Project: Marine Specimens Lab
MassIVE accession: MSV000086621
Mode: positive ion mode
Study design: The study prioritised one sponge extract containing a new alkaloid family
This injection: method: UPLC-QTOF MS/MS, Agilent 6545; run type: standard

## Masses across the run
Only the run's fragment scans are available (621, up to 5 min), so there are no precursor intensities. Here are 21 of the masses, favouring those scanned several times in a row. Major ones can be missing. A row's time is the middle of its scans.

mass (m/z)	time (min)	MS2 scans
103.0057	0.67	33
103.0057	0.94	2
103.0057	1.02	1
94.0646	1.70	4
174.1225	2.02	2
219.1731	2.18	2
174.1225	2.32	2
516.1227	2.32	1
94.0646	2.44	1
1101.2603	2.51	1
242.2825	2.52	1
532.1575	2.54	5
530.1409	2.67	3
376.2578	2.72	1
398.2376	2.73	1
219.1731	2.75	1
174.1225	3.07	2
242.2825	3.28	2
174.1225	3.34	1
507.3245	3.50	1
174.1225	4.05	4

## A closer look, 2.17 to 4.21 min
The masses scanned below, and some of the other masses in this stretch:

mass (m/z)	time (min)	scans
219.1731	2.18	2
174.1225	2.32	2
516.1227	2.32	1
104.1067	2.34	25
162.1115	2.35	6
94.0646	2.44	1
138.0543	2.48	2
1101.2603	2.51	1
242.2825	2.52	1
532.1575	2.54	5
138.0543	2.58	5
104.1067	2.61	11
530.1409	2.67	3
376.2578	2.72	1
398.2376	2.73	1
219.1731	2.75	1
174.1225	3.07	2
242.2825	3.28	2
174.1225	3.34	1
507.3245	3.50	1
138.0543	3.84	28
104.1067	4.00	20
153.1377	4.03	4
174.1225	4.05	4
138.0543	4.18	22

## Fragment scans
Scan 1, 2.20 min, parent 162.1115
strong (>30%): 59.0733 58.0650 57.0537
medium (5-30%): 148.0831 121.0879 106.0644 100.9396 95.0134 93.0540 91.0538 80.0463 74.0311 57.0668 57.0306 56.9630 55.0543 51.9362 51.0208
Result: The ion is C7H16NO3+.

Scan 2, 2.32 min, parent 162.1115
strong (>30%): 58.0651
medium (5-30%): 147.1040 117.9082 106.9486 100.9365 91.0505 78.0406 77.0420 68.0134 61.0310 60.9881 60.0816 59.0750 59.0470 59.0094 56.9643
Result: Tentative composition C7H16NO3+. Some main peaks are unassigned, so the spectrum may be mixed.

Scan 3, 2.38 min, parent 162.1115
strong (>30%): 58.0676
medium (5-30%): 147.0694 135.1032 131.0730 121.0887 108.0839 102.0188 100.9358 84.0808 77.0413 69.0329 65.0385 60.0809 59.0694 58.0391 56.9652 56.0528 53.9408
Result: Tentative composition C7H16NO3+. Some main peaks are unassigned, so the spectrum may be mixed.

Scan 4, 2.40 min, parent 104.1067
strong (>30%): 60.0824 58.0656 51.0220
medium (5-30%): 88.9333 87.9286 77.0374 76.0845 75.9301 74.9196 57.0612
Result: The ion is C5H14NO+. A better scan would help confirm this.

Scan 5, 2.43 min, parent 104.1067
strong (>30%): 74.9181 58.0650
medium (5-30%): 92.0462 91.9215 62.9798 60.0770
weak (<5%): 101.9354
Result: The ion is C5H14NO+. Confidence 0.98. Likely class: Organonitrogen compounds. A better scan would help confirm this.
Peak formulas, by exact mass: 58.0650 C3H8N+ (C2H6O lost)

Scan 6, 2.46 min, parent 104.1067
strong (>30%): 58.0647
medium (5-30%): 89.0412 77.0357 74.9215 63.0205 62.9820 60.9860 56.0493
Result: The ion is C5H14NO+. Confidence 0.98. Likely class: Organonitrogen compounds. A better scan would help confirm this.
Peak formulas, by exact mass: 56.0493 C3H6N+; 58.0647 C3H8N+ (C2H6O lost)

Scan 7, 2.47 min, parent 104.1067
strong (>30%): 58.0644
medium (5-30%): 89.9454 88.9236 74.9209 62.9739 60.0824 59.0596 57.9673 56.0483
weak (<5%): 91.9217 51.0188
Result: The ion is C5H14NO+. A better scan would help confirm this. Confidence 0.98.
Peak formulas, by exact mass: 56.0483 C3H6N+; 58.0644 C3H8N+ (C2H6O lost)

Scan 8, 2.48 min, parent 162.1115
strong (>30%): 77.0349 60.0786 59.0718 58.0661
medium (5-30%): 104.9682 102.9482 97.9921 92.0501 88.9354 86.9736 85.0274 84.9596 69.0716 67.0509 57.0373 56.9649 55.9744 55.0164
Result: The ion is C7H16NO3+. Some main peaks are unassigned, so the spectrum may be mixed.

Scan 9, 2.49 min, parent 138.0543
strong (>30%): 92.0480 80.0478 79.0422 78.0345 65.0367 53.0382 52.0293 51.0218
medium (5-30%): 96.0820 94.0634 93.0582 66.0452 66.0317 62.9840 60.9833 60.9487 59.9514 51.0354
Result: The ion is C7H8NO2+. A better scan would help confirm this. Confidence 0.98.
Peak formulas, by exact mass: 51.0218 C4H3+ (C3H5NO2 lost); 53.0382 C4H5+ (C3H3NO2 lost); 78.0345 C5H4N+ (C2H4O2 lost); 92.0480 C6H6N+ (CH2O2 lost)

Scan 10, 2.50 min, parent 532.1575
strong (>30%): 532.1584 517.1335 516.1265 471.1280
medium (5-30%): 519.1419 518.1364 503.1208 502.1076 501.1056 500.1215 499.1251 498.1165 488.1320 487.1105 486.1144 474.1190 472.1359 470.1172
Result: Precursor loses C2H6O to 486.1144, C2H4O2 to 472.1359.

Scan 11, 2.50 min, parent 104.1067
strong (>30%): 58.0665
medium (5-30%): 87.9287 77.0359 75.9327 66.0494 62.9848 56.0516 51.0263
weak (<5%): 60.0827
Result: The ion is C5H14NO+. A better scan would help confirm this. Some main peaks are unassigned, so the spectrum may be mixed.

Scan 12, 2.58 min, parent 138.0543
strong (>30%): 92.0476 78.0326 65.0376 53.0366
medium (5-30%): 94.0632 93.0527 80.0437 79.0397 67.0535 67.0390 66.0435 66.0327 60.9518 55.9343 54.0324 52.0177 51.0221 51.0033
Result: The ion is C7H8NO2+. A better scan would help confirm this.

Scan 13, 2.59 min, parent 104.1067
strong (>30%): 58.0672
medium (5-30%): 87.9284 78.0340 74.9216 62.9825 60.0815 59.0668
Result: The ion is C5H14NO+. A better scan would help confirm this. Some main peaks are unassigned, so the spectrum may be mixed.

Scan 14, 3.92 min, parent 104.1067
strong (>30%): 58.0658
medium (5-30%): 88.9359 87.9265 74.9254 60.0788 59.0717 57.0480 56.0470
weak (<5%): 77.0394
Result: The ion is C5H14NO+. Confidence 0.98. Likely class: Organonitrogen compounds. A better scan would help confirm this.
Peak formulas, by exact mass: 58.0658 C3H8N+ (C2H6O lost)

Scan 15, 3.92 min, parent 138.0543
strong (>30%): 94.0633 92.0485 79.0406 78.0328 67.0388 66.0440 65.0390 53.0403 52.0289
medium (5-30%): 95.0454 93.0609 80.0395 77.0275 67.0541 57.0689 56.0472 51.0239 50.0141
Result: Tentatively Trigonelline, C[n+]1cccc(C(=O)[O-])c1 or a related isomer (C7H8NO2, [M]+). A better scan would help confirm this. Confidence 0.62.
Ranked candidates: Trigonelline, C[n+]1cccc(C(=O)[O-])c1 as [M]+ 0.43; Homarine, C[n+]1ccccc1C(=O)[O-] as [M+H]+ 0.19; other 0.38
Peak formulas, by exact mass: 51.0239 C4H3+ (C3H5NO2 lost); 65.0390 C5H5+ (C2H3NO2 lost); 67.0541 C5H7+ (C2HNO2 lost); 78.0328 C5H4N+ (C2H4O2 lost); 92.0485 C6H6N+ (CH2O2 lost)

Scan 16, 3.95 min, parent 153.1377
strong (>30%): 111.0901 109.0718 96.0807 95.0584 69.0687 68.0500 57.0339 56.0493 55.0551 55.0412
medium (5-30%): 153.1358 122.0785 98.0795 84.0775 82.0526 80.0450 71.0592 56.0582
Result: The ion is C9H17N2+. Confidence 0.98. Likely class: Azepanes. A better scan would help confirm this.
Peak formulas, by exact mass: 55.0551 C4H7+ (C5H10N2 lost); 56.0493 C3H6N+ (C6H11N lost); 68.0500 C4H6N+ (C5H11N lost); 69.0687 C5H9+ (C4H8N2 lost); 71.0592 C3H7N2+ (C6H10 lost); 96.0807 C6H10N+ (C3H7N lost); 111.0901 C6H11N2+ (C3H6 lost)

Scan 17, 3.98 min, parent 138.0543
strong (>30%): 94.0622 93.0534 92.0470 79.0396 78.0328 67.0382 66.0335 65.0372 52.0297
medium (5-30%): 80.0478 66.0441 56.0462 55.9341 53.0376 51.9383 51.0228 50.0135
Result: The ion is C7H8NO2+. A better scan would help confirm this.

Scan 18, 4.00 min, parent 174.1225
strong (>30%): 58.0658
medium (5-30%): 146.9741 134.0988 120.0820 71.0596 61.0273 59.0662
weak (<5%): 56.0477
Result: Tentative composition C7H16N3O2+. A better scan would help confirm this. Confidence 0.78.
Peak formulas, by exact mass: 58.0658 C3H8N+ (C4H8N2O2 lost); 61.0273 C2H5O2+ (C5H11N3 lost); 71.0596 C3H7N2+ (C4H9NO2 lost)

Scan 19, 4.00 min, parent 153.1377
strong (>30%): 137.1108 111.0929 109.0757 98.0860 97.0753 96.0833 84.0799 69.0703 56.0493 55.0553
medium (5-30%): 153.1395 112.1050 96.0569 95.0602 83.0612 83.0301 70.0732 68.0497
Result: The ion is C9H17N2+. Confidence 0.98.
Peak formulas, by exact mass: 55.0553 C4H7+ (C5H10N2 lost); 56.0493 C3H6N+ (C6H11N lost); 68.0497 C4H6N+ (C5H11N lost); 69.0703 C5H9+ (C4H8N2 lost); 83.0612 C4H7N2+ (C5H10 lost); 84.0799 C5H10N+ (C4H7N lost); 95.0602 C5H7N2+ (C4H10 lost); 97.0753 C5H9N2+ (C4H8 lost); 109.0757 C6H9N2+ (C3H8 lost); 111.0929 C6H11N2+ (C3H6 lost); 153.1395 C9H17N2+ (precursor)

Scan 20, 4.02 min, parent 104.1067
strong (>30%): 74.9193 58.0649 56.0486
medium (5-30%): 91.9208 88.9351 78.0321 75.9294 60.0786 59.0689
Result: The ion is C5H14NO+. Confidence 0.98. Likely class: Organonitrogen compounds. A better scan would help confirm this.
Peak formulas, by exact mass: 56.0486 C3H6N+; 58.0649 C3H8N+ (C2H6O lost)

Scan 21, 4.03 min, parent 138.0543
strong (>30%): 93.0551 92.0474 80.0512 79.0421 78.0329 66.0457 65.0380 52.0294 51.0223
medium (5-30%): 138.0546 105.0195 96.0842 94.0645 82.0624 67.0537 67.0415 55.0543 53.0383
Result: The ion is C7H8NO2+. Confidence 1.00. Likely class: Pyridines and derivatives.
Peak formulas, by exact mass: 51.0223 C4H3+ (C3H5NO2 lost); 53.0383 C4H5+ (C3H3NO2 lost); 55.0543 C4H7+ (C3HNO2 lost); 65.0380 C5H5+ (C2H3NO2 lost); 67.0537 C5H7+ (C2HNO2 lost); 78.0329 C5H4N+ (C2H4O2 lost); 94.0645 C6H8N+ (CO2 lost); 138.0546 C7H8NO2+ (precursor)

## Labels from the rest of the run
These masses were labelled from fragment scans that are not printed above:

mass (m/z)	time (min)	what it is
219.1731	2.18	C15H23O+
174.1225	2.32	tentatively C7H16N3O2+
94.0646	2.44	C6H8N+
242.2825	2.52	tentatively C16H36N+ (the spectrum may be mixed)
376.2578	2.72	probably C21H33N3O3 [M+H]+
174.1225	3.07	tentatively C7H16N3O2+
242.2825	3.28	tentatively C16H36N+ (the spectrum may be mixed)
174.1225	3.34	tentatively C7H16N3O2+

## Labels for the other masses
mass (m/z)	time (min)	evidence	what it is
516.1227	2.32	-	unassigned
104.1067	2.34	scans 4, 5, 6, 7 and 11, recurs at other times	probably C5H14NO+ (perhaps background, or a peak's tail)
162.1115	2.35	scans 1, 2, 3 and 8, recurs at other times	probably C7H16NO3+ (perhaps background, or a peak's tail)
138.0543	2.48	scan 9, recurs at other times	probably C7H8NO2+ (perhaps background, or a peak's tail)
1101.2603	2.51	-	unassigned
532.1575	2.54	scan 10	unassigned
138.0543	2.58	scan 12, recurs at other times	probably C7H8NO2+ (perhaps background, or a peak's tail)
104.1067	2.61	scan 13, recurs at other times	probably C5H14NO+ (the spectrum may be mixed) (perhaps background, or a peak's tail)
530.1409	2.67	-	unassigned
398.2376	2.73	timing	probably [M+Na]+ of the molecule that gives 376.2578 (C21H33N3O3)
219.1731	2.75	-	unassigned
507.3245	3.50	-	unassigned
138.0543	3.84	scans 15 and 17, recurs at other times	tentatively Trigonelline or an isomer, C7H8NO2 [M]+ (perhaps background, or a peak's tail)
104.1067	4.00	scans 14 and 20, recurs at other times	probably C5H14NO+ (perhaps background, or a peak's tail)
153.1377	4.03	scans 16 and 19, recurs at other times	probably C9H17N2+ (perhaps background, or a peak's tail)
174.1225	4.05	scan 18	tentatively C7H16N3O2+
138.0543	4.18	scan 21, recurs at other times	C7H8NO2+ (perhaps background, or a peak's tail)

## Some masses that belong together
- At 2.72 min, 2 masses probably come from one molecule, C21H33N3O3: 376.2578 [M+H]+ and 398.2376 [M+Na]+.